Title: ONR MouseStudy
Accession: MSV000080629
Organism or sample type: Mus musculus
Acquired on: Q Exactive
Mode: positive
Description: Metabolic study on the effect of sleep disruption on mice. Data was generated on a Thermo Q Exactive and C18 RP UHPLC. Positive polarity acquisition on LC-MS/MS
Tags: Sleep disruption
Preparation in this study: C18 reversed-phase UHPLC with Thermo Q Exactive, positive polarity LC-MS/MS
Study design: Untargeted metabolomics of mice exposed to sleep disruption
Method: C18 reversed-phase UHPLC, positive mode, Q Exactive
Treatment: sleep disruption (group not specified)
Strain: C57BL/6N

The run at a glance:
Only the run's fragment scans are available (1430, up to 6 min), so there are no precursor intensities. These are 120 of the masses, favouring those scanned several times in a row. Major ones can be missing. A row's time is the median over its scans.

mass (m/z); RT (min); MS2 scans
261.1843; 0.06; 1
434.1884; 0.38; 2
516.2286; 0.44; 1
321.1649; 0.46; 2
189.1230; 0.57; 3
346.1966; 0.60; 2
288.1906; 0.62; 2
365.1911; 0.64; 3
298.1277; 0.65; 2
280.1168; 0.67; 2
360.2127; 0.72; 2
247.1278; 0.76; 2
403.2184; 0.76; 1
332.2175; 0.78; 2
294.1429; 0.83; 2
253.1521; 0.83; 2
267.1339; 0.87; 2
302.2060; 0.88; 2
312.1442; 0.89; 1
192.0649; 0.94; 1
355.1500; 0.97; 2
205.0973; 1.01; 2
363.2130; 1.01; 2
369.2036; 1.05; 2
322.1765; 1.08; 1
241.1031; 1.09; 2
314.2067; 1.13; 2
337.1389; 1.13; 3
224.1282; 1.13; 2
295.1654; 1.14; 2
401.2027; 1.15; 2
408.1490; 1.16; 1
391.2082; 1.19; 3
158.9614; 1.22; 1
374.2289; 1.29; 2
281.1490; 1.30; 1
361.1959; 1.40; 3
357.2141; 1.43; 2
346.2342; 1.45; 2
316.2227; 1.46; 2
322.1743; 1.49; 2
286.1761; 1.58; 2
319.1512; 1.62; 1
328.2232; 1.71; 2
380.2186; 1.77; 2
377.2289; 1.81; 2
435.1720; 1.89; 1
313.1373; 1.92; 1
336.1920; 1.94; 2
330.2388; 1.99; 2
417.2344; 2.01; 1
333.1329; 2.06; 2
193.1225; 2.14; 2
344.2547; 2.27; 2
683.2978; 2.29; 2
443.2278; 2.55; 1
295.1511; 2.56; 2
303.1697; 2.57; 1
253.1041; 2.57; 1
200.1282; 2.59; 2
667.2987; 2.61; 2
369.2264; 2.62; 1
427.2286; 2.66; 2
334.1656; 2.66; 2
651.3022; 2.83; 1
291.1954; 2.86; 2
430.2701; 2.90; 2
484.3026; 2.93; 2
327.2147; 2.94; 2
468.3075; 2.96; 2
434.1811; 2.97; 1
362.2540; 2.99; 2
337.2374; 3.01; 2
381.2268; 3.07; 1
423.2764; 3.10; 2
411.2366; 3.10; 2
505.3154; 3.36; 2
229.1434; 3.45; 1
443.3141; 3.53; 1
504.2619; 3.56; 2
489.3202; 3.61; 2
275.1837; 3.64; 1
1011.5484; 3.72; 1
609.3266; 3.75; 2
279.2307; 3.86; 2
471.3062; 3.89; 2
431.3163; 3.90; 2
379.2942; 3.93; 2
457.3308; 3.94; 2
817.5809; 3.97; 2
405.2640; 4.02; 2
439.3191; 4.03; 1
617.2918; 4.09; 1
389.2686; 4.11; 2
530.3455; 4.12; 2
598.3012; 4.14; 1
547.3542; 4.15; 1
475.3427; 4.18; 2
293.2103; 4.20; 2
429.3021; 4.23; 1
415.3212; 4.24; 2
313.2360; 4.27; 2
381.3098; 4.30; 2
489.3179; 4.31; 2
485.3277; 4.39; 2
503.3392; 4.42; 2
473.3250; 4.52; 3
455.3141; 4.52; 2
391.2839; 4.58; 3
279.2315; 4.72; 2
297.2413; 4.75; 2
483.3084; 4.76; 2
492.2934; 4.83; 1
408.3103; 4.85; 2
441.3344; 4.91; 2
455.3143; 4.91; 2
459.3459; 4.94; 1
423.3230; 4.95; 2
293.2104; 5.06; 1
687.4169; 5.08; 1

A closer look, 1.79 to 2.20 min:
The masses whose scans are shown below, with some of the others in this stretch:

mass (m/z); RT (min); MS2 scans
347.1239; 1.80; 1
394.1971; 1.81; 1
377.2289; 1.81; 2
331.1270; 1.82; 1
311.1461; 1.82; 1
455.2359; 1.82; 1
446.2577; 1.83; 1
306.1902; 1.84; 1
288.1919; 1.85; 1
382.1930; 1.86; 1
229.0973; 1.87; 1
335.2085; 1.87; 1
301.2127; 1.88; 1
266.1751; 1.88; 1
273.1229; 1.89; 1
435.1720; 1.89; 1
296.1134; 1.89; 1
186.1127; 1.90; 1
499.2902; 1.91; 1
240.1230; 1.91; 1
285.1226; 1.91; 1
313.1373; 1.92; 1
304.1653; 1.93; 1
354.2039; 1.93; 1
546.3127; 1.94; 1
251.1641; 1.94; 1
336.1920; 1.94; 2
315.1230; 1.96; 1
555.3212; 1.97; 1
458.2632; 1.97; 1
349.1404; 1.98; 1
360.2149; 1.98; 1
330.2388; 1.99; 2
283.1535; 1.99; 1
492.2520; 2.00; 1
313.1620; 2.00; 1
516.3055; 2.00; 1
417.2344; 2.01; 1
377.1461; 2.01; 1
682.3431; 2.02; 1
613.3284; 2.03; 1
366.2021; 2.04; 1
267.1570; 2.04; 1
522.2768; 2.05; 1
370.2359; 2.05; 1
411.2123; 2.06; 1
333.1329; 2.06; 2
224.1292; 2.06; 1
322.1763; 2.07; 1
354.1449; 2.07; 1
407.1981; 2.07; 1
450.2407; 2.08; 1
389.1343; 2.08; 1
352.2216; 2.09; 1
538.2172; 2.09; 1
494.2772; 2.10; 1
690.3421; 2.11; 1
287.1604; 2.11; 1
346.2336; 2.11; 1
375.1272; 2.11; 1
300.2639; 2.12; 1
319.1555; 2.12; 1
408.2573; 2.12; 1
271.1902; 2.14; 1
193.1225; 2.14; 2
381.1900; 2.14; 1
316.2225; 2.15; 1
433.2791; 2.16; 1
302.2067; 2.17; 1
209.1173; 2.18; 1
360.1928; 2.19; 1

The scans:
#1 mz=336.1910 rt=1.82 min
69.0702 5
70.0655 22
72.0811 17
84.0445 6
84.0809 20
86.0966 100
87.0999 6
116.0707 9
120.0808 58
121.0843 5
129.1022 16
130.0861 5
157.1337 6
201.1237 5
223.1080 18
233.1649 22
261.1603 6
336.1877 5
Fragments: 233.1649 C14H21N2O+, 223.1080 C11H15N2O3+, 120.0808 C8H10N+, 86.0966 C5H12N+, 84.0809 C5H10N+, 70.0655 C4H8N+. [M+H]+ of C17H25N3O4; a weak lead is Leu-Phe-Gly, CC(C)CC(N)C(=O)NC(Cc1ccccc1)C(=O)NCC(=O)O or something close to it. (p = 0.52). Likely class: Polypeptides.
Chance of each structure for C17H25N3O4 [M+H]+: Leu-Phe-Gly, CC(C)CC(N)C(=O)NC(Cc1ccccc1)C(=O)NCC(=O)O 0.38 | Ile-Phe-Gly, CCC(C)C(N)C(=O)NC(Cc1ccccc1)C(=O)NCC(=O)O 0.07 | none of these 0.55

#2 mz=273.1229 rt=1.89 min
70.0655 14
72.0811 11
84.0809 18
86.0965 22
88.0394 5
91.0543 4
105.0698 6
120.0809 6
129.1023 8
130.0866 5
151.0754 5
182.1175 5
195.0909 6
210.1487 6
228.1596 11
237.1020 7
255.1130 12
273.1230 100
C15H17N2O3+; most likely C15H16N2O3 as [M+H]+. No structure assigned. (p = 0.90).
Chance of each structure for C15H16N2O3 [M+H]+: 4-(9H-Pyrido[3,4-b]indol-1-yl)-1,2,4-butanetriol, OCC(O)CC(O)c1nccc2c1[nH]c1ccccc12 0.13 | OCC(O)C(O)Cc1nccc2c1[nH]c1ccccc12 (in silico) 0.05 | none of these 0.82

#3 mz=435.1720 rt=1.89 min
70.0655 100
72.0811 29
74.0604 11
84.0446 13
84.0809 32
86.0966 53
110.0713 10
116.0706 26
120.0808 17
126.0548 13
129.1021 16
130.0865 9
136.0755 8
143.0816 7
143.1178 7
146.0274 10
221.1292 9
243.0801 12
By mass alone: 116.0706 C5H10NO2+, 86.0966 C5H12N+, 84.0809 C5H10N+, 72.0811 C4H10N+, 70.0655 C4H8N+. Often a marker: 86.0966 (leucine or isoleucine immonium), 84.0809 (lysine or pipecolate immonium), 70.0655 (proline immonium); isomers are possible. Ranked ion formulas (unconfirmed): C16H27N4O10+ 0.70; C17H31N4O5S2+ 0.21. Top candidate: [M+H]+ of C16H26N4O10. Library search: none.

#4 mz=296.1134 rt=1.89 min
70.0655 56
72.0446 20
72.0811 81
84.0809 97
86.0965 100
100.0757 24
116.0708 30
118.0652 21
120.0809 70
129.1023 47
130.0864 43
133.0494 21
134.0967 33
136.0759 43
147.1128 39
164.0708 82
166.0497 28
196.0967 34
C14H18NO6+; most likely C14H17NO6 as [M+H]+. No structure assigned. (p = 0.81)

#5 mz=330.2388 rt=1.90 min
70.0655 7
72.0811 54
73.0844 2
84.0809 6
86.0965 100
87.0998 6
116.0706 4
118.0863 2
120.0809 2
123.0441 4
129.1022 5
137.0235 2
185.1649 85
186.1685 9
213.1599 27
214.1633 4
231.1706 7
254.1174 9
C16H32N3O4+; most likely C16H31N3O4 as [M+H]+. No structure assigned. (p = 0.99).
Chance of each structure for C16H31N3O4 [M+H]+: Leu-Val-Val, CC(C)CC(N)C(=O)NC(C(=O)NC(C(=O)O)C(C)C)C(C)C 0.11 | Ile-Val-Val, CCC(C)C(N)C(=O)NC(C(=O)NC(C(=O)O)C(C)C)C(C)C 0.05 | Val-Ile-Val, CCC(C)C(NC(=O)C(N)C(C)C)C(=O)NC(C(=O)O)C(C)C 0.05 | Val-Leu-Val, CC(C)CC(NC(=O)C(N)C(C)C)C(=O)NC(C(=O)O)C(C)C 0.03 | none of these 0.76

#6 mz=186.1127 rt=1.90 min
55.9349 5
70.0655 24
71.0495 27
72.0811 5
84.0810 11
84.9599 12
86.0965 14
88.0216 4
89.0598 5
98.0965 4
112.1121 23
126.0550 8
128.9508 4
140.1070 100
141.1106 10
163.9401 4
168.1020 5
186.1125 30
The ion is C9H16NO3+. (p = 1.00)

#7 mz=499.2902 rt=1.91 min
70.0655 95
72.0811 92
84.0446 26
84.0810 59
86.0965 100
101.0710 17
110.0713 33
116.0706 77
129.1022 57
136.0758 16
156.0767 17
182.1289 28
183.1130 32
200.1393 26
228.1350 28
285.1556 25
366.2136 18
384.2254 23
Fragment formulas: 129.1022 C6H13N2O+, 116.0706 C5H10NO2+, 86.0965 C5H12N+, 84.0810 C5H10N+, 72.0811 C4H10N+, 70.0655 C4H8N+. C22H39N6O7+; most likely C22H38N6O7 as [M+H]+. No structure assigned. (p = 0.79).
Chance of each structure for C22H38N6O7 [M+H]+: CC(C)C(NC(=O)C(N)CCC(N)=O)C(=O)NCC(=O)NC(C(=O)N1CCCC1C(=O)O)C(C)C (in silico) 0.11 | none of these 0.89

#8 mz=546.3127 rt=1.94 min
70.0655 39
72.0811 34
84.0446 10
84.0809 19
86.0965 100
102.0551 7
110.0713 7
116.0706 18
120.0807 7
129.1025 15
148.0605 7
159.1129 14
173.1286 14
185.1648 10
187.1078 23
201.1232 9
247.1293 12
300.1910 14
C24H44N5O9+; most likely C24H43N5O9 as [M+H]+. No structure assigned. (p = 0.96) Likely class: Carboxylic acids and derivatives.

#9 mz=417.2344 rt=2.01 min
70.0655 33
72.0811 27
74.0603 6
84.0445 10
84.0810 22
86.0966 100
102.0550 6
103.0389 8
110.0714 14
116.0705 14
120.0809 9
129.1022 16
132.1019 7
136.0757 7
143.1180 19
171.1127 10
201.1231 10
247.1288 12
C18H33N4O7+; most likely C18H32N4O7 as [M+H]+. No structure assigned. (p = 0.95) Likely class: Polypeptides.

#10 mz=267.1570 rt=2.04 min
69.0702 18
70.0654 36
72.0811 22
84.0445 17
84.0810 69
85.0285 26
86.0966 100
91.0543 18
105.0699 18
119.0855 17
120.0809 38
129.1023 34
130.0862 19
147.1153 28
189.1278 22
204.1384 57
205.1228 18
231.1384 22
By mass alone: 120.0809 C8H10N+, 86.0966 C5H12N+, 85.0285 C4H5O2+, 84.0810 C5H10N+, 70.0654 C4H8N+. Often a marker: 120.0809 (phenylalanine immonium), 86.0966 (leucine or isoleucine immonium), 84.0810 (lysine or pipecolate immonium); isomers are possible. Formula: undetermined. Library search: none.

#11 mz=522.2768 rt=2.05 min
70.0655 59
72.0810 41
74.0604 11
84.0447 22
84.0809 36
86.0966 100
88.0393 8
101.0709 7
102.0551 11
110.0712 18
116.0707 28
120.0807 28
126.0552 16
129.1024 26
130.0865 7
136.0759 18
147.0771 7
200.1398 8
By mass alone: 120.0807 C8H10N+, 86.0966 C5H12N+, 84.0809 C5H10N+, 72.0810 C4H10N+, 70.0655 C4H8N+. Often a marker: 120.0807 (phenylalanine immonium), 86.0966 (leucine or isoleucine immonium), 84.0809 (lysine or pipecolate immonium); isomers are possible. Formula: undetermined. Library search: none.

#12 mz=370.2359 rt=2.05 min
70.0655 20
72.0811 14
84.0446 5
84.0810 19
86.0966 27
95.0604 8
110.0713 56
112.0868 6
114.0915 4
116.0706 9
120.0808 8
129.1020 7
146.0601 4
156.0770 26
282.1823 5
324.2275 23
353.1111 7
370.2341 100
Tentative composition C18H32N3O5+. A better scan would help confirm this. (p = 0.64)

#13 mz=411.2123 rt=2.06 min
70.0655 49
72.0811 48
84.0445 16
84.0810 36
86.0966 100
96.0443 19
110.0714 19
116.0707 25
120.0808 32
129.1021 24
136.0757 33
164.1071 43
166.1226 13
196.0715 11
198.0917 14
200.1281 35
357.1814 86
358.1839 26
Losses from the precursor: 3 H2O to 357.1814. By mass alone: 120.0808 C8H10N+, 86.0966 C5H12N+, 84.0810 C5H10N+, 72.0811 C4H10N+, 70.0655 C4H8N+. Often a marker: 120.0808 (phenylalanine immonium), 86.0966 (leucine or isoleucine immonium), 84.0810 (lysine or pipecolate immonium); isomers are possible. Ranked ion formulas (unconfirmed): C20H31N2O7+ 0.25. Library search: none.

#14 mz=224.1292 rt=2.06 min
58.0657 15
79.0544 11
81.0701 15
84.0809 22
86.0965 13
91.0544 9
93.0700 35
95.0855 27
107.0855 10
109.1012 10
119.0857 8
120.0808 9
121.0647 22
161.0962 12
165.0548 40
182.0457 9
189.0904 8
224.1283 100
Losses from the precursor: C3H9N to 165.0548. Tentative composition C12H18NO3+. (p = 0.82)

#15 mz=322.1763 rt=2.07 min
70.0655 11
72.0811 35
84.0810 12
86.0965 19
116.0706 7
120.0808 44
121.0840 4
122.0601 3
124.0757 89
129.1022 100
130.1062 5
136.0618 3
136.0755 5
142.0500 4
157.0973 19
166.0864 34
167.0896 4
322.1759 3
Peaks explained: 166.0864 C9H12NO2+, 129.1022 C6H13N2O+, 124.0757 C7H10NO+, 120.0808 C8H10N+, 86.0965 C5H12N+, 72.0811 C4H10N+. C16H24N3O4+; most likely C16H23N3O4 as [M+H]+. No structure assigned. (p = 0.99)

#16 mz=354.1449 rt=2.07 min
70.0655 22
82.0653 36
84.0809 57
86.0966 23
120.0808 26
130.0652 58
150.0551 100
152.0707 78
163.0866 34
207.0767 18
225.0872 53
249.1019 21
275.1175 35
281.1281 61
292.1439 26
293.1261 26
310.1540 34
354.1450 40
Losses from the precursor: CO2 to 310.1540. Assigned product ions: 152.0707 C8H10NO2+, 150.0551 C8H8NO2+. [M+H]+ of C19H19N3O4; best candidate, uncertain: Cc1ncc(CO)c(C2NC(C(=O)O)Cc3c2[nH]c2ccccc32)c1O. (p = 0.53).
Chance of each structure for C19H19N3O4 [M+H]+: Cc1ncc(CO)c(C2NC(C(=O)O)Cc3c2[nH]c2ccccc32)c1O 0.53 | none of these 0.47

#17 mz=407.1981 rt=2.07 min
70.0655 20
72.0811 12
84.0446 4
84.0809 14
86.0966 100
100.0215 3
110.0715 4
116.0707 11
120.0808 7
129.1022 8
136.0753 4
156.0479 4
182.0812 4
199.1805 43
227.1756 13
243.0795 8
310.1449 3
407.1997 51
By mass alone: 116.0707 C5H10NO2+, 86.0966 C5H12N+, 84.0809 C5H10N+, 72.0811 C4H10N+, 70.0655 C4H8N+. Often a marker: 86.0966 (leucine or isoleucine immonium), 70.0655 (proline immonium); isomers are possible. Ranked ion formulas (unconfirmed): C21H31N2O4S+ 0.09. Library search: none.

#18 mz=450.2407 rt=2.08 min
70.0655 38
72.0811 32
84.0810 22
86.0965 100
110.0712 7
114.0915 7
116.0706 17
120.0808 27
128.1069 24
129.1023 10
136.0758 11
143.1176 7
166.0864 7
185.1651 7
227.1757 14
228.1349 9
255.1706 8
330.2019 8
By mass alone: 120.0808 C8H10N+, 86.0965 C5H12N+, 84.0810 C5H10N+, 72.0811 C4H10N+, 70.0655 C4H8N+. Often a marker: 120.0808 (phenylalanine immonium), 86.0965 (leucine or isoleucine immonium), 84.0810 (lysine or pipecolate immonium); isomers are possible. Ranked ion formulas (unconfirmed): C23H36N3O4S+ 0.09. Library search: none.

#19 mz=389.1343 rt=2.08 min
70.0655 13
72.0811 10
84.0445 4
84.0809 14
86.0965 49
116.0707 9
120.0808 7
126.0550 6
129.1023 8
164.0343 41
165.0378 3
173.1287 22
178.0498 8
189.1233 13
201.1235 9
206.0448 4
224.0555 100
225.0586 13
C19H21N2O7+; most likely C19H20N2O7 as [M+H]+. No structure assigned. (p = 0.86) Likely class: Carboxylic acids and derivatives. A better scan would help confirm this.

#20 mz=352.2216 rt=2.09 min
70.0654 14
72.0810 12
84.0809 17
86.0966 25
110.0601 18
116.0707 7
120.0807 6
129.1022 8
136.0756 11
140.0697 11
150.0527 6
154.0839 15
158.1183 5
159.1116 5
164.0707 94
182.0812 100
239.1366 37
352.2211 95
Tentative composition C16H31N3NaO4+. A better scan would help confirm this. (p = 0.71)

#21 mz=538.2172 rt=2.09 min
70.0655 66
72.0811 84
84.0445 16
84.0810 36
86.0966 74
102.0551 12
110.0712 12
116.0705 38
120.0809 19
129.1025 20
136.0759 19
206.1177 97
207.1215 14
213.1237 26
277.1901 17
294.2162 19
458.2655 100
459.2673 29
C25H36N3O8S+; most likely C25H35N3O8S as [M+H]+. No structure assigned. A better scan would help confirm this. (p = 0.74)

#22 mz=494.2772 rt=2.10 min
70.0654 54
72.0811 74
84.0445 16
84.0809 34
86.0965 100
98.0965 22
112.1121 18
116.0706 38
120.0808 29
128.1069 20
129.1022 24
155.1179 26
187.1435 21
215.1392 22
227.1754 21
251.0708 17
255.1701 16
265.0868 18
By mass alone: 116.0706 C5H10NO2+, 86.0965 C5H12N+, 84.0809 C5H10N+, 72.0811 C4H10N+, 70.0654 C4H8N+. Often a marker: 86.0965 (leucine or isoleucine immonium), 84.0809 (lysine or pipecolate immonium), 70.0654 (proline immonium); isomers are possible. Formula: undetermined. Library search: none.

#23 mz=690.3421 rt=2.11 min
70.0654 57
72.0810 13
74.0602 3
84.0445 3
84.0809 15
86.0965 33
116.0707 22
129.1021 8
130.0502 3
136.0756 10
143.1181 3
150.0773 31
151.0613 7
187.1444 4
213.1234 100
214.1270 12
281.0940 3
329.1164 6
Tentative composition C30H52N5O11S+. A better scan would help confirm this. (p = 0.84)

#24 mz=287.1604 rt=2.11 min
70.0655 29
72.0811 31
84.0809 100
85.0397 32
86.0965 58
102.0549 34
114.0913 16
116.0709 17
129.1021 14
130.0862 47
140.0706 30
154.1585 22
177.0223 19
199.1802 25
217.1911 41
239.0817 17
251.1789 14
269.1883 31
Losses from the precursor: C8H13NO5 to 84.0809. C13H23N2O5+; most likely C13H22N2O5 as [M+H]+. No structure assigned. A better scan would help confirm this. (p = 0.72)

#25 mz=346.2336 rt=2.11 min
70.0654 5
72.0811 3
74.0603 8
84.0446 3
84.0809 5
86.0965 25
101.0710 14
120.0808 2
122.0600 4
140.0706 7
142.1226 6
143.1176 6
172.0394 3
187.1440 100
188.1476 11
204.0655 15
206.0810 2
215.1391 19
C16H32N3O5+; most likely C16H31N3O5 as [M+H]+. No structure assigned. (p = 0.97). Likely class: Polypeptides.
Chance of each structure for C16H31N3O5 [M+H]+: Thr-Ile-Ile, CCC(C)C(NC(=O)C(NC(=O)C(N)C(C)O)C(C)CC)C(=O)O 0.18 | Thr-Leu-Ile, CCC(C)C(NC(=O)C(CC(C)C)NC(=O)C(N)C(C)O)C(=O)O 0.05 | Thr-Ile-Leu, CCC(C)C(NC(=O)C(N)C(C)O)C(=O)NC(CC(C)C)C(=O)O 0.04 | none of these 0.73

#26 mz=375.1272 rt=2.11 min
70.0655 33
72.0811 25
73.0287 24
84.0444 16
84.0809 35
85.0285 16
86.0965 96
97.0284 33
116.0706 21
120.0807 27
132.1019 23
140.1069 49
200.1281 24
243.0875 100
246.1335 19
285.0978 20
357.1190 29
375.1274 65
Tentative composition C17H19N4O6+. (p = 0.56).
Chance of each structure for C17H18N4O6 [M+H]+: Vitamin B2 aldehyde, Cc1cc2nc3c(=O)[nH]c(=O)nc-3n(CC(O)C(O)C(O)C=O)c2cc1C 0.26 | Cc1cc2nc3c(=O)[nH]c(=O)nc-3n(CC3OC(O)C(O)C3O)c2cc1C 0.04 | none of these 0.70

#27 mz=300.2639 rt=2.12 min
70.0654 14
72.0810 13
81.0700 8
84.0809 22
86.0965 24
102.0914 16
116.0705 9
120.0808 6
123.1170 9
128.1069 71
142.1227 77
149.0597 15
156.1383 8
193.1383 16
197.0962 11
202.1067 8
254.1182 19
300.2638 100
By mass alone: 123.1170 C9H15+, 86.0965 C5H12N+, 84.0809 C5H10N+, 72.0810 C4H10N+, 70.0654 C4H8N+. Often a marker: 86.0965 (leucine or isoleucine immonium), 84.0809 (lysine or pipecolate immonium), 70.0654 (proline immonium); isomers are possible. Ranked ion formulas (unconfirmed): C16H34N3O2+ 0.16. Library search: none.

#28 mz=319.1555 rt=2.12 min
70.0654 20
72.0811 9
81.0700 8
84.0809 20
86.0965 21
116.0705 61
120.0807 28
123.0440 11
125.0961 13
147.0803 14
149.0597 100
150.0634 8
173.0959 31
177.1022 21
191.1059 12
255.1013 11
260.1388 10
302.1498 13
By mass alone: 120.0807 C8H10N+, 116.0705 C5H10NO2+, 86.0965 C5H12N+, 84.0809 C5H10N+, 70.0654 C4H8N+. Often a marker: 120.0807 (phenylalanine immonium), 86.0965 (leucine or isoleucine immonium), 84.0809 (lysine or pipecolate immonium); isomers are possible. Formula: undetermined. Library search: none.

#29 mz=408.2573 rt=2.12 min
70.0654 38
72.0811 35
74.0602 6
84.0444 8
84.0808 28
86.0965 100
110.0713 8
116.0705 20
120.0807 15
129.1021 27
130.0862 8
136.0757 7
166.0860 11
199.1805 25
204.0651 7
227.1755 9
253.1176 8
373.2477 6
By mass alone: 116.0705 C5H10NO2+, 86.0965 C5H12N+, 84.0808 C5H10N+, 72.0811 C4H10N+, 70.0654 C4H8N+. Often a marker: 86.0965 (leucine or isoleucine immonium), 84.0808 (lysine or pipecolate immonium), 70.0654 (proline immonium); isomers are possible. Formula: undetermined. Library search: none.

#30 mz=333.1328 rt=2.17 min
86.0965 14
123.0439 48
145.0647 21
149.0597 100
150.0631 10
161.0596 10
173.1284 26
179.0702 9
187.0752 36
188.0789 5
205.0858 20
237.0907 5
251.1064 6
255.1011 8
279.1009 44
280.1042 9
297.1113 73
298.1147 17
Losses from the precursor: 2 H2O to 297.1113, 3 H2O to 279.1009, C6H10O4 to 187.0752. By mass alone: 86.0965 C5H12N+. Formula: undetermined. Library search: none.

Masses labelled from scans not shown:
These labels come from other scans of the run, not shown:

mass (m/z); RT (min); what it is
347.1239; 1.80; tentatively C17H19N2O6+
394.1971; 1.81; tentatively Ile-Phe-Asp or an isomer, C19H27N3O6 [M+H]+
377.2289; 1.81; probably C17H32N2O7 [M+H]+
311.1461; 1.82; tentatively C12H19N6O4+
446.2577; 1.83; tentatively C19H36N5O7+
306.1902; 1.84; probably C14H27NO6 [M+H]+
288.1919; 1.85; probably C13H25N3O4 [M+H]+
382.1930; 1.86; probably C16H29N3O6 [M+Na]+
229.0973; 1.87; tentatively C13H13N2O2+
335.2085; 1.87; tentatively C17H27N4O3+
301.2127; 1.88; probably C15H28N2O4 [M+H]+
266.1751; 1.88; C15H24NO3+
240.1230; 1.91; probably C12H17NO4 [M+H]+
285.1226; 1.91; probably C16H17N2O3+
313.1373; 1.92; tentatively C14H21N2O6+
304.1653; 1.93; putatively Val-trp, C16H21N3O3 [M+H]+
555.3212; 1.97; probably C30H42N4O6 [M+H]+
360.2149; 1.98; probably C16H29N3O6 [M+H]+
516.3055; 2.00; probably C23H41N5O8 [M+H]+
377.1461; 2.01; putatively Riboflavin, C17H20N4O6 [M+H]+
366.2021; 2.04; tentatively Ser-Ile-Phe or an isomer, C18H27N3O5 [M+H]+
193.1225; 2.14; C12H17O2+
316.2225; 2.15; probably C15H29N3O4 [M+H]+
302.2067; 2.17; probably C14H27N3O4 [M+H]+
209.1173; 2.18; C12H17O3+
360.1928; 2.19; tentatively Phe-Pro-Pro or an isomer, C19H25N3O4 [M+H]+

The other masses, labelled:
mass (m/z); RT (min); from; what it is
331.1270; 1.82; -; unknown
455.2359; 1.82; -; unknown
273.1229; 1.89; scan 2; probably C15H16N2O3 [M+H]+
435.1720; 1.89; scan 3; unknown
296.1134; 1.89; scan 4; probably C14H17NO6 [M+H]+
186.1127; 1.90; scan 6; C9H16NO3+
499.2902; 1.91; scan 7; probably C22H38N6O7 [M+H]+
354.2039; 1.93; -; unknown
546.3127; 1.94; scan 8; probably C24H43N5O9 [M+H]+
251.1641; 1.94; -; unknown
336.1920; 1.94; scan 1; tentatively Leu-Phe-Gly or an isomer, C17H25N3O4 [M+H]+
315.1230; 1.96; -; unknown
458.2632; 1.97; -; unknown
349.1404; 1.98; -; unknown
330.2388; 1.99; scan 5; probably C16H31N3O4 [M+H]+
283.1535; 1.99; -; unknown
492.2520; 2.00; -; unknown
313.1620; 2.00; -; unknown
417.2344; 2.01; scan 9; probably C18H32N4O7 [M+H]+
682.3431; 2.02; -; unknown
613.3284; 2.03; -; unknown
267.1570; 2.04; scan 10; unknown
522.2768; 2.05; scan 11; unknown
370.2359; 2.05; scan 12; tentatively C18H32N3O5+
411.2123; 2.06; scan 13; unknown
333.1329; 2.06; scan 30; unknown
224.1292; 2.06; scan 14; tentatively C12H18NO3+
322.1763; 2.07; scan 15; probably C16H23N3O4 [M+H]+
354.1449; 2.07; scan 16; tentatively Cc1ncc(CO)c(C2NC(C(=O)O)Cc3c2[nH]c2ccccc32)c1O, C19H19N3O4 [M+H]+
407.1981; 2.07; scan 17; unknown
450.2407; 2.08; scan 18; unknown
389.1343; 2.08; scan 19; probably C19H20N2O7 [M+H]+
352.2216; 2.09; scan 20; tentatively C16H31N3NaO4+
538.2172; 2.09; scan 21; probably C25H35N3O8S [M+H]+
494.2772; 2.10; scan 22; unknown
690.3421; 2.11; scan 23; tentatively C30H52N5O11S+
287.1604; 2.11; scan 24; probably C13H22N2O5 [M+H]+
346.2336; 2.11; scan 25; probably C16H31N3O5 [M+H]+
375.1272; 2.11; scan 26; tentatively C17H19N4O6+
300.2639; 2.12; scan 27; unknown
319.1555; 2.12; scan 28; unknown
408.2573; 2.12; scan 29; unknown
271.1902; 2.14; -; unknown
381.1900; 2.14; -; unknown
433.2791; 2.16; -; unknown